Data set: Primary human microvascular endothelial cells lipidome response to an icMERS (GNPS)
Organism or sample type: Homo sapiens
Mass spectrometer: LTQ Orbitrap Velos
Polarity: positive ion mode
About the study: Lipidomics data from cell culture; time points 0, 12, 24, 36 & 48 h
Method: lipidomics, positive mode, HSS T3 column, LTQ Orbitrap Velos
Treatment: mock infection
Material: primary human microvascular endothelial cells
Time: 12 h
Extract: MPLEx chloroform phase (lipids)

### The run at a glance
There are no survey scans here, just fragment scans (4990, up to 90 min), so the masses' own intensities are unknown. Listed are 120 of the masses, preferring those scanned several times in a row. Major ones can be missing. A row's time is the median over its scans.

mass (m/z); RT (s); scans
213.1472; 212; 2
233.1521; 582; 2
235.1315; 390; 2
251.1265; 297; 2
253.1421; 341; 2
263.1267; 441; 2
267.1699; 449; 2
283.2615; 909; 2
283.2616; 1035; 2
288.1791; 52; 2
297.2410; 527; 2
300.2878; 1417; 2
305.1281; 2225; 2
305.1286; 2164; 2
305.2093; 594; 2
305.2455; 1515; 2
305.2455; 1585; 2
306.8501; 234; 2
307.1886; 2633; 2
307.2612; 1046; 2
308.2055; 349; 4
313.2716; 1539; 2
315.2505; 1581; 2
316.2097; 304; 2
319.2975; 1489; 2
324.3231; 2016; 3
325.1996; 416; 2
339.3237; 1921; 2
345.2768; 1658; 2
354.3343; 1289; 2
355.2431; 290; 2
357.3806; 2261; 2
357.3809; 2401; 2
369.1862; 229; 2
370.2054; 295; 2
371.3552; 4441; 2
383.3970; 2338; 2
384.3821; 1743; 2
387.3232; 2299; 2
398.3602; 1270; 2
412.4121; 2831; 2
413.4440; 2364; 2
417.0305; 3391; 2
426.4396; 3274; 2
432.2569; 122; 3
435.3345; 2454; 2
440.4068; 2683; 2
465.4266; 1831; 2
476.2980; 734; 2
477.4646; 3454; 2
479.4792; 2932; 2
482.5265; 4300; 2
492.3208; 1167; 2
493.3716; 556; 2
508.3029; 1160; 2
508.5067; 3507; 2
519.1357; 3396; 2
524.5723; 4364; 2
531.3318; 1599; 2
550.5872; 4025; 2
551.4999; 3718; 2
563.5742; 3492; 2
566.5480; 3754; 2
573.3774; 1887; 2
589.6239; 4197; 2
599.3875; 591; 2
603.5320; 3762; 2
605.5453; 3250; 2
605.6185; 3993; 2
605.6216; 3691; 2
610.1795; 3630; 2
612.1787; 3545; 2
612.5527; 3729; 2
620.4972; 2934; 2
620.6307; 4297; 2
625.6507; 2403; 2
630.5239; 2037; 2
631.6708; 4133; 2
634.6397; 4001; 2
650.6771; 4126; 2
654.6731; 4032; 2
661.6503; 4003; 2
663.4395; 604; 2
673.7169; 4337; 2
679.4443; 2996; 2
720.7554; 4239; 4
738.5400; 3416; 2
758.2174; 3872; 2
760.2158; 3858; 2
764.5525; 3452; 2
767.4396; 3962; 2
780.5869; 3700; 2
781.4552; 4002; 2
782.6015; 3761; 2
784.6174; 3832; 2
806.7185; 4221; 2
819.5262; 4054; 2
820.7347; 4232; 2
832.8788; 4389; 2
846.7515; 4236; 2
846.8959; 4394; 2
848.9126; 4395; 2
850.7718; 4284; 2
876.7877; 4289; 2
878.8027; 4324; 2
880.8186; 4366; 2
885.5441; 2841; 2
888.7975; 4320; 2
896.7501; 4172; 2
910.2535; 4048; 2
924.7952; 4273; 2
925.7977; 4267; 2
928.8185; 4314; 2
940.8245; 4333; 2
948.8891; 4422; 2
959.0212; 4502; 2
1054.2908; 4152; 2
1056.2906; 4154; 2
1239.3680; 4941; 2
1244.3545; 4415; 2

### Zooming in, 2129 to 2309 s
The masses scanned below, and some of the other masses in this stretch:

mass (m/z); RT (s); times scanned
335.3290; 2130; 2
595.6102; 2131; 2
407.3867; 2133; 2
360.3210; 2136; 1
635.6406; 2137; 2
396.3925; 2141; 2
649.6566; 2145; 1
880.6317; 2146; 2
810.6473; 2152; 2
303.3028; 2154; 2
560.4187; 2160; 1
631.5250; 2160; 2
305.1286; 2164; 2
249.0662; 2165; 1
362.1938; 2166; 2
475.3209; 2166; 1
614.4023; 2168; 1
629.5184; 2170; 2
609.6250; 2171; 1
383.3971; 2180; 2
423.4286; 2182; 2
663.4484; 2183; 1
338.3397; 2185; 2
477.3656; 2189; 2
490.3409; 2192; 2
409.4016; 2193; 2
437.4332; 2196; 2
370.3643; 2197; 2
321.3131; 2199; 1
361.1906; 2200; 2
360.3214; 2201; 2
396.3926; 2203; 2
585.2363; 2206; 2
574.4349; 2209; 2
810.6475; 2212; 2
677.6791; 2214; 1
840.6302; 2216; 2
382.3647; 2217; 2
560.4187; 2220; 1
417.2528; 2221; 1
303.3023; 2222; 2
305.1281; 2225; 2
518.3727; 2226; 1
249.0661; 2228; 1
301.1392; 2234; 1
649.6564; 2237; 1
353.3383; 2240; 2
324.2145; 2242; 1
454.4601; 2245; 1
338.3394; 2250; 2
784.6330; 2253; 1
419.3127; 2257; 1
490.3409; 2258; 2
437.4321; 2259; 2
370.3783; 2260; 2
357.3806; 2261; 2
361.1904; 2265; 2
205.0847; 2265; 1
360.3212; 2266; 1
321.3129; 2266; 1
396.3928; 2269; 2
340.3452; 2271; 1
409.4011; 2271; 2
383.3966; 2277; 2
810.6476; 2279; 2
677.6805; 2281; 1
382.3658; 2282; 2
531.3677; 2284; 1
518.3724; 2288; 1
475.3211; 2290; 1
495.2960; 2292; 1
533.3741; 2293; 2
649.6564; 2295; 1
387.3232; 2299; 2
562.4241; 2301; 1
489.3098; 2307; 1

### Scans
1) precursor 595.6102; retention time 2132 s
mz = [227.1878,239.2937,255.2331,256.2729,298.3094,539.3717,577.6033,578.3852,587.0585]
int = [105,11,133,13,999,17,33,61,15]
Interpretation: The ion is C38H79N2O2+. (p = 0.92).
Peaks:
- 298.3094 C19H40NO+

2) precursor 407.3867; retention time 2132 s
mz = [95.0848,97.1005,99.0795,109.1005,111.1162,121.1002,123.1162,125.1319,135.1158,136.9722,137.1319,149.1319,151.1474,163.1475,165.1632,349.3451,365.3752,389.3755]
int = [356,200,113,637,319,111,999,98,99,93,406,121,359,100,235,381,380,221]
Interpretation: Ion C27H51O2+, likely [M+H]+ of C27H50O2; structure open. (p = 0.91).
Peaks:
- 389.3755 C27H49O+ loss of H2O
- 365.3752 C25H49O+ loss of C2H2O
- 349.3451 C24H45O+ loss of C3H6O
- 165.1632 C12H21+
- 163.1475 C12H19+
- 151.1474 C11H19+
- 149.1319 C11H17+
- 137.1319 C10H17+
- 135.1158 C10H15+
- 125.1319 C9H17+
- 123.1162 C9H15+
- 121.1002 C9H13+
- 111.1162 C8H15+
- 109.1005 C8H13+
- 99.0795 C6H11O+
- 97.1005 C7H13+
- 95.0848 C7H11+

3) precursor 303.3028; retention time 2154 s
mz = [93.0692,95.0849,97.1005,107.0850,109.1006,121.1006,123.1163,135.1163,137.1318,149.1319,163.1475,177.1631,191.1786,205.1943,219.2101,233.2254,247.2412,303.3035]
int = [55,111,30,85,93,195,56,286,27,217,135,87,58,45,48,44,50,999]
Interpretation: The ion is C22H39+. (p = 1.00).
Possible structures for C22H38 [M+H]+ (probability):
- CCC=CCC=CCC=CCC=CCCCCCCCCC (in silico): 11%
- not listed: 89%
Peaks:
- 303.3035 C22H39+ precursor
- 247.2412 C18H31+ loss of C4H8
- 233.2254 C17H29+ loss of C5H10
- 219.2101 C16H27+ loss of C6H12
- 205.1943 C15H25+ loss of C7H14
- 191.1786 C14H23+
- 177.1631 C13H21+
- 163.1475 C12H19+
- 149.1319 C11H17+
- 137.1318 C10H17+
- 135.1163 C10H15+
- 123.1163 C9H15+
- 121.1006 C9H13+
- 109.1006 C8H13+
- 107.0850 C8H11+
- 97.1005 C7H13+
- 95.0849 C7H11+
- 93.0692 C7H9+

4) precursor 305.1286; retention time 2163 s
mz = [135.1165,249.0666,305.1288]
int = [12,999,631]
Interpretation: Ion formula probably C18H22ClO2+. (p = 0.54).
Peaks:
- 305.1288 C18H22ClO2+ precursor
- 249.0666 C14H14ClO2+ loss of C4H8

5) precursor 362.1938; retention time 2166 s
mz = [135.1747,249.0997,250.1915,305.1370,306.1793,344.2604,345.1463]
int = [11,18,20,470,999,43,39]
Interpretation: Ion formula probably C21H30O3P+. What was isolated is the M+1 isotope of that ion.

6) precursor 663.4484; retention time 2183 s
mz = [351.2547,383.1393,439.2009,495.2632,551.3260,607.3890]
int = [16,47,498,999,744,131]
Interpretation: Neutral formula C42H63O4P ([M+H]+); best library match Tris(2,4-di-tert-butylphenyl)phosphate, SMILES CC(C)(C)c1ccc(OP(=O)(Oc2ccc(C(C)(C)C)cc2C(C)(C)C)Oc2ccc(C(C)(C)C)cc2C(C)(C)C)c(C(C)(C)C)c1. (Organic acids and derivatives > Organic phosphoric acids and derivatives).
Peaks:
- 607.3890 C38H56O4P+ loss of C4H8
- 551.3260 C34H48O4P+
- 495.2632 C30H40O4P+
- 439.2009 C26H32O4P+
- 383.1393 C22H24O4P+

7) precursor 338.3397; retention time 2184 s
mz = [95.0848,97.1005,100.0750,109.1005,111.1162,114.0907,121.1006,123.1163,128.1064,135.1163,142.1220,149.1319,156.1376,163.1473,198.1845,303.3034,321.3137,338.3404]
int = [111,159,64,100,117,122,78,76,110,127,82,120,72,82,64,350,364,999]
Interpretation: [M+H]+ of FA 22:1 amide, C22H43NO; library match, given at the level the spectrum supports. Double-bond position and branching are not determined. Class: fatty acid amide.
Peaks:
- 338.3404 C22H44NO+ precursor
- 321.3137 C22H41O+ loss of NH3
- 303.3034 C22H39+ loss of H2O + NH3
- 198.1845 C12H24NO+
- 163.1473 C12H19+
- 156.1376 C9H18NO+
- 149.1319 C11H17+
- 142.1220 C8H16NO+
- 135.1163 C10H15+
- 128.1064 C7H14NO+
- 123.1163 C9H15+
- 121.1006 C9H13+
- 114.0907 C6H12NO+
- 111.1162 C8H15+
- 109.1005 C8H13+
- 97.1005 C7H13+

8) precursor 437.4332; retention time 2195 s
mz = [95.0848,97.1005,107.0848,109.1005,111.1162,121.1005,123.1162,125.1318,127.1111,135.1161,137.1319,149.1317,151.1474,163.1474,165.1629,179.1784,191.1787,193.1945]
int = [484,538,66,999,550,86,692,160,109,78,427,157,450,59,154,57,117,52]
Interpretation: The ion is C29H57O2+. (p = 0.96).
Peaks:
- 193.1945 C14H25+
- 191.1787 C14H23+
- 179.1784 C13H23+
- 165.1629 C12H21+
- 163.1474 C12H19+
- 151.1474 C11H19+
- 149.1317 C11H17+
- 137.1319 C10H17+
- 135.1161 C10H15+
- 127.1111 C8H15O+
- 125.1318 C9H17+
- 123.1162 C9H15+
- 121.1005 C9H13+
- 111.1162 C8H15+
- 109.1005 C8H13+
- 107.0848 C8H11+
- 97.1005 C7H13+
- 95.0848 C7H11+

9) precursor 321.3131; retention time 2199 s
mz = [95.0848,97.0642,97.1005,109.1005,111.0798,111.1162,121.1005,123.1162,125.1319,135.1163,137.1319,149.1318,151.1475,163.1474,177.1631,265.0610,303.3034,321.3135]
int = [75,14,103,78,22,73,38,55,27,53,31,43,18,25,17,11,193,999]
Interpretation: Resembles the [M+H-H2O]+ spectrum of Lactobacillic acid (CCCCCCC1CC1CCCCCCCCCC(=O)O, m/z 279.2682); the precursor differs by +C3H6. Ion formula C22H41O+.
Peaks:
- 321.3135 C22H41O+ precursor
- 303.3034 C22H39+ loss of H2O
- 177.1631 C13H21+
- 163.1474 C12H19+
- 151.1475 C11H19+
- 149.1318 C11H17+
- 137.1319 C10H17+
- 135.1163 C10H15+
- 125.1319 C9H17+
- 123.1162 C9H15+
- 121.1005 C9H13+
- 111.1162 C8H15+
- 111.0798 C7H11O+
- 109.1005 C8H13+
- 97.1005 C7H13+
- 97.0642 C6H9O+
- 95.0848 C7H11+

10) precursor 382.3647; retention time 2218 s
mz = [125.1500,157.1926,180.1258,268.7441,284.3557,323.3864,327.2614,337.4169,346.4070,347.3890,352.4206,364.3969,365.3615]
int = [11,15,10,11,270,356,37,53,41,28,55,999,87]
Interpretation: The ion is C24H48NO2+. This scan alone may not settle the call. Much of the strong signal is not assigned to this ion.

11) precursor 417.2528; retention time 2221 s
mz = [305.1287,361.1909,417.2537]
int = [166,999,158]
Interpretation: Ion C25H38O3P+, likely [M+H]+ of C25H37O3P; structure open. (p = 0.84). Class: Benzene and substituted derivatives. This scan alone may not settle the call.
Possible structures for C25H37O3P [M+H]+ (probability):
- CC(C)(C)c1ccc(OP(C)(=O)Oc2ccc(C(C)(C)C)cc2C(C)(C)C)cc1 (in silico): 6%
- Cc1ccc(OP(O)Oc2ccc(C(C)(C)C)cc2C(C)(C)C)c(C(C)(C)C)c1: 4%
- Cc1cc(C(C)(C)C)ccc1OP(O)Oc1ccc(C(C)(C)C)cc1C(C)(C)C: 3%
- not listed: 87%
Peaks:
- 417.2537 C25H38O3P+ precursor
- 361.1909 C21H30O3P+ loss of C4H8
- 305.1287 C17H22O3P+

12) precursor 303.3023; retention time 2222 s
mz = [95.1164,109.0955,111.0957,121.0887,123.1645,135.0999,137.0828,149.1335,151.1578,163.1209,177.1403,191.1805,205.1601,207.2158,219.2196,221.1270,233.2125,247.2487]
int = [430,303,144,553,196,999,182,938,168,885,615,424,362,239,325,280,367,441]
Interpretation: The ion is C22H39+. This scan alone may not settle the call. Much of the strong signal is not assigned to this ion.

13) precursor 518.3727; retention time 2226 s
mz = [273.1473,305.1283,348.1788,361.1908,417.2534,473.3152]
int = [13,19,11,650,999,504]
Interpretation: Neutral losses: C2H7N to 473.3152. Candidate ion formulas, none certain: C31H53NO3P+, score 0.24. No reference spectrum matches.

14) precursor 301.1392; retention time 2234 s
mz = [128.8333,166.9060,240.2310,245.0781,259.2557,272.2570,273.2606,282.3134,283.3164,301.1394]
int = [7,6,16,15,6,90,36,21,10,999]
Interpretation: Ion formula probably C16H22NaO4+.

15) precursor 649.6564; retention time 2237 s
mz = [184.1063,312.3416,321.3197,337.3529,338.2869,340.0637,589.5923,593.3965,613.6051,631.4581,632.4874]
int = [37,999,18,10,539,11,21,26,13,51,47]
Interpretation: Ion formula probably C42H85N2O2+. This scan alone may not settle the call.

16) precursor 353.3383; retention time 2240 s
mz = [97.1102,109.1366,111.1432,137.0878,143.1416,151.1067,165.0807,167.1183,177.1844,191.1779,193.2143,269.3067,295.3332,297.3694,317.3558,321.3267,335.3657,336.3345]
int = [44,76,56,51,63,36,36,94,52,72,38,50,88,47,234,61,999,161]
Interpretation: The ion is C23H45O2+. This scan alone may not settle the call. Much of the strong signal is not assigned to this ion.

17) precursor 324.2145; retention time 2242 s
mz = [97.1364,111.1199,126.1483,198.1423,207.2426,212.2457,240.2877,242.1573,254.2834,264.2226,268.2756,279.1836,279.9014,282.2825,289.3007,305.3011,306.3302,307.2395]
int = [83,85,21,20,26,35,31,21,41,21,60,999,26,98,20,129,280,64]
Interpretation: Ion formula probably C18H30NO4+. This scan alone may not settle the call.

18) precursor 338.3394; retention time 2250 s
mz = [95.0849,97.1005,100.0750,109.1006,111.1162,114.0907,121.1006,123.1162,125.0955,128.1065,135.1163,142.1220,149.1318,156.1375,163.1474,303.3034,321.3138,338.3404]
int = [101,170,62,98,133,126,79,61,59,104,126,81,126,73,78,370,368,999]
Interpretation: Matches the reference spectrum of FA 22:1 amide: C22H43NO, ion [M+H]+. Belongs to fatty acid amide.
Peaks:
- 338.3404 C22H44NO+ precursor
- 321.3138 C22H41O+ loss of NH3
- 303.3034 C22H39+ loss of H2O + NH3
- 163.1474 C12H19+
- 156.1375 C9H18NO+
- 149.1318 C11H17+
- 142.1220 C8H16NO+
- 135.1163 C10H15+
- 128.1065 C7H14NO+
- 123.1162 C9H15+
- 121.1006 C9H13+
- 114.0907 C6H12NO+
- 111.1162 C8H15+
- 109.1006 C8H13+
- 97.1005 C7H13+

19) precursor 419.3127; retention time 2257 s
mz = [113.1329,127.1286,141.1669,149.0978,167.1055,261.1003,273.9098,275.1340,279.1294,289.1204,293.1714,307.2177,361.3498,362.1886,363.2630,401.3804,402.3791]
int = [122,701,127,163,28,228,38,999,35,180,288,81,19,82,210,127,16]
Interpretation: The ion is C26H43O4+. This scan alone may not settle the call. Much of the strong signal is not assigned to this ion.

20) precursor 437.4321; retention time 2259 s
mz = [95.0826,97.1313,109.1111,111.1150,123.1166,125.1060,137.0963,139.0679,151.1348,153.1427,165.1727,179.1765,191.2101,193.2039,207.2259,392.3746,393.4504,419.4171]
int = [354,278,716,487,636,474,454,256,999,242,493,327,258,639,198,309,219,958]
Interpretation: The ion is C29H57O2+. This scan alone may not settle the call. Much of the strong signal is not assigned to this ion.

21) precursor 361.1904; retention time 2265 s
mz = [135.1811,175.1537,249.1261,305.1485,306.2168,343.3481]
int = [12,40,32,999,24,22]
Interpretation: Ion formula probably C21H30O3P+. This scan alone may not settle the call.

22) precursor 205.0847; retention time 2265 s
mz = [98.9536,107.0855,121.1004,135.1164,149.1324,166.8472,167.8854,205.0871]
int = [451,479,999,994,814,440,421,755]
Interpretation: The ion is C12H13O3+. This scan alone may not settle the call.

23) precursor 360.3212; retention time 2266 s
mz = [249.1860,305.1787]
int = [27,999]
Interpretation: Ion formula probably C22H43NNaO+. This ion alone may not settle the call.

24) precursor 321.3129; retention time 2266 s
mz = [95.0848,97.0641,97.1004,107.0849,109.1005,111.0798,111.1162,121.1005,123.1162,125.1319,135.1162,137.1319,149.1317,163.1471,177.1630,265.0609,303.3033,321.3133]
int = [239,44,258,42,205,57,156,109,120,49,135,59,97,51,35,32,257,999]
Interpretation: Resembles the [M+H-H2O]+ spectrum of Lactobacillic acid (CCCCCCC1CC1CCCCCCCCCC(=O)O, m/z 279.2682); the precursor differs by +C3H6. Ion formula C22H41O+.
Peaks:
- 321.3133 C22H41O+ precursor
- 303.3033 C22H39+ loss of H2O
- 177.1630 C13H21+
- 163.1471 C12H19+
- 149.1317 C11H17+
- 137.1319 C10H17+
- 135.1162 C10H15+
- 125.1319 C9H17+
- 123.1162 C9H15+
- 121.1005 C9H13+
- 111.1162 C8H15+
- 111.0798 C7H11O+
- 109.1005 C8H13+
- 107.0849 C8H11+
- 97.1004 C7H13+
- 97.0641 C6H9O+
- 95.0848 C7H11+

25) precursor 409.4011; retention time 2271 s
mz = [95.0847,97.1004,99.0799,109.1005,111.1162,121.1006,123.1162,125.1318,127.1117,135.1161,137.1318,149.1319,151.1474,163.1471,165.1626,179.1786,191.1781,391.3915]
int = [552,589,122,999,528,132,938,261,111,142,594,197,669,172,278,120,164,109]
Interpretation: Ion C27H53O2+, likely [M+H]+ of C27H52O2; structure open. (p = 0.94).
Peaks:
- 391.3915 C27H51O+ loss of H2O
- 191.1781 C14H23+
- 179.1786 C13H23+
- 165.1626 C12H21+
- 163.1471 C12H19+
- 151.1474 C11H19+
- 149.1319 C11H17+
- 137.1318 C10H17+
- 135.1161 C10H15+
- 127.1117 C8H15O+
- 125.1318 C9H17+
- 123.1162 C9H15+
- 121.1006 C9H13+
- 111.1162 C8H15+
- 109.1005 C8H13+
- 99.0799 C6H11O+
- 97.1004 C7H13+
- 95.0847 C7H11+

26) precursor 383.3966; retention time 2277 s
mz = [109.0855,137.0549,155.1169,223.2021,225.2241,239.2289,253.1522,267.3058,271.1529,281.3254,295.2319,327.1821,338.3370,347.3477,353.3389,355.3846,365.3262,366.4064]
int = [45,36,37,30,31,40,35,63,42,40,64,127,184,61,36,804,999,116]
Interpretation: Ion formula probably C24H51N2O+. This scan alone may not settle the call. Much of the strong signal is not assigned to this ion.

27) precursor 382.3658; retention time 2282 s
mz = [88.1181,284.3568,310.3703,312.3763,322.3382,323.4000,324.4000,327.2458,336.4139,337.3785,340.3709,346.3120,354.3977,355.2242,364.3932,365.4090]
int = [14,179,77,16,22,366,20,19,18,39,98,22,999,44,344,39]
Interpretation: The ion is C24H48NO2+. This scan alone may not settle the call. Much of the strong signal is not assigned to this ion.

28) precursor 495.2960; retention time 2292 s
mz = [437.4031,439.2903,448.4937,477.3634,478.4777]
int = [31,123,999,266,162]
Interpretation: Ion formula probably C29H45NaO3P+. This ion alone may not settle the call.

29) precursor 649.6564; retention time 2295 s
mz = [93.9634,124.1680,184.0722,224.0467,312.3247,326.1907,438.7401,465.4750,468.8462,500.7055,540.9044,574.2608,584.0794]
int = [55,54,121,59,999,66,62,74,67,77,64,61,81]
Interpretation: Ion formula probably C42H85N2O2+. (p = 0.80). Class: Fatty Acyls.
Peaks:
- 465.4750 C30H61N2O+
- 312.3247 C20H42NO+

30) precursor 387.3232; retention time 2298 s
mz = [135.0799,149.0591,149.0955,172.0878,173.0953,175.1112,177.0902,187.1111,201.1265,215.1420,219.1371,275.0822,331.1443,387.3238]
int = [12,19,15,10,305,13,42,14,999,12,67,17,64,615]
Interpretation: Ion formula probably C26H43O2+. (p = 0.64).
Peaks:
- 387.3238 C26H43O2+ precursor
- 219.1371 C14H19O2+
- 201.1265 C14H17O+
- 177.0902 C11H13O2+
- 173.0953 C12H13O+

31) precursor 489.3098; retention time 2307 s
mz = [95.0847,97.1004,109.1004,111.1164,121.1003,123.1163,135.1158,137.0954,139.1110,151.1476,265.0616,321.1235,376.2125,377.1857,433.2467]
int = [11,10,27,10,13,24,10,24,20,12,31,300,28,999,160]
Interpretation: Ion C29H46O4P+, likely [M+H]+ of C29H45O4P; structure open. (p = 0.91).
Possible structures for C29H45O4P [M+H]+ (probability):
- bis(2,4-ditert-butylphenyl) methyl phosphate, COP(=O)(Oc1ccc(C(C)(C)C)cc1C(C)(C)C)Oc1ccc(C(C)(C)C)cc1C(C)(C)C: 37%
- not listed: 63%
Peaks:
- 433.2467 C25H38O4P+ loss of C4H8
- 377.1857 C21H30O4P+
- 321.1235 C17H22O4P+

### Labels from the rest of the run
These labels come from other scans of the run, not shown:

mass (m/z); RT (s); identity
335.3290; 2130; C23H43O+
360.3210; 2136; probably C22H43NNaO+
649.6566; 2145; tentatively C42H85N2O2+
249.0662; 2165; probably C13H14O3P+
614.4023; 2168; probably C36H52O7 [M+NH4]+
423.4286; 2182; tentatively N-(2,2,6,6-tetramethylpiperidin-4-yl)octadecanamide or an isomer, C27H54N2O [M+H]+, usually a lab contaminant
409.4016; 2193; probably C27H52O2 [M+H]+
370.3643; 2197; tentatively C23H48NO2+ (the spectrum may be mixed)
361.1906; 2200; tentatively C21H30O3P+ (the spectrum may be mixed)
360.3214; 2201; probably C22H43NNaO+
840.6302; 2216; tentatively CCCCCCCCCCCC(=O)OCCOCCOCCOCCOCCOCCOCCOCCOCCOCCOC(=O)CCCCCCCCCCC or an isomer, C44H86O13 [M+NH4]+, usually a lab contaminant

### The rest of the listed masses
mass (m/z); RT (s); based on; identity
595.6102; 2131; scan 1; C38H79N2O2+
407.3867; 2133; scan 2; probably C27H50O2 [M+H]+
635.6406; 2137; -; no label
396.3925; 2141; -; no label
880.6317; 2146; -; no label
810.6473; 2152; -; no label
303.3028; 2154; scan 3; C22H39+
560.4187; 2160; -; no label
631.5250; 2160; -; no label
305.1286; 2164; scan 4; tentatively C18H22ClO2+
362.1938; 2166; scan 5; perhaps an isotope peak of C21H30O3P+
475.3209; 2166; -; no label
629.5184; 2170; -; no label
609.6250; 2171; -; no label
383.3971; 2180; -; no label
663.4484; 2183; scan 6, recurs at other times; putatively Tris(2,4-di-tert-butylphenyl)phosphate, C42H63O4P [M+H]+, usually a lab contaminant (perhaps background, or a peak's tail)
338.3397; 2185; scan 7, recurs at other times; putatively FA 22:1 amide, C22H43NO [M+H]+, usually a lab contaminant (perhaps background, or a peak's tail)
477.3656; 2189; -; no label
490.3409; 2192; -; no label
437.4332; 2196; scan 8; C29H57O2+
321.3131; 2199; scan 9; C22H41O+
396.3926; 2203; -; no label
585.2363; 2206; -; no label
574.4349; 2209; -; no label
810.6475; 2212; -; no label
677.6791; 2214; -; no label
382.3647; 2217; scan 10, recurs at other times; probably C24H48NO2+ (the spectrum may be mixed) (perhaps background, or a peak's tail)
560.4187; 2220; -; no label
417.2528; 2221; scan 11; probably C25H37O3P [M+H]+
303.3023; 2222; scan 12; probably C22H39+ (the spectrum may be mixed)
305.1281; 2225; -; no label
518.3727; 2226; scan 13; no label
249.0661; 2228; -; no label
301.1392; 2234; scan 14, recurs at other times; tentatively C16H22NaO4+ (perhaps background, or a peak's tail)
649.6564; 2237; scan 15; tentatively C42H85N2O2+
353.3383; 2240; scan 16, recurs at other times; probably C23H45O2+ (the spectrum may be mixed) (perhaps background, or a peak's tail)
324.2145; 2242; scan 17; tentatively C18H30NO4+
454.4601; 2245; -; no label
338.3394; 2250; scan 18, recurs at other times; putatively FA 22:1 amide, C22H43NO [M+H]+, usually a lab contaminant (perhaps background, or a peak's tail)
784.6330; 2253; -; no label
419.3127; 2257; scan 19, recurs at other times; probably C26H43O4+ (the spectrum may be mixed) (perhaps background, or a peak's tail)
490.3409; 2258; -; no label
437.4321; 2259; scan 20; probably C29H57O2+ (the spectrum may be mixed)
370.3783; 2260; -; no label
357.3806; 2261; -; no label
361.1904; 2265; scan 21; tentatively C21H30O3P+
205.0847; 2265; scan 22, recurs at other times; probably C12H13O3+ (perhaps background, or a peak's tail)
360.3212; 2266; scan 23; tentatively C22H43NNaO+
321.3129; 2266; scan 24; C22H41O+
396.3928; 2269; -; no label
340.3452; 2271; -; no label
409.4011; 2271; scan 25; probably C27H52O2 [M+H]+
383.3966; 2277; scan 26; tentatively C24H51N2O+ (the spectrum may be mixed)
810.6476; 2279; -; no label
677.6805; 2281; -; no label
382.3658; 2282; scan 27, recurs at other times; probably C24H48NO2+ (the spectrum may be mixed) (perhaps background, or a peak's tail)
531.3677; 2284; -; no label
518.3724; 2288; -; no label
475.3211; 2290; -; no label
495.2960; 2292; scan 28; tentatively C29H45NaO3P+
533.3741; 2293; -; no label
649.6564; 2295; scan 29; tentatively C42H85N2O2+
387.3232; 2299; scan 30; tentatively C26H43O2+
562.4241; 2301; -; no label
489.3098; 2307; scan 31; probably C29H45O4P [M+H]+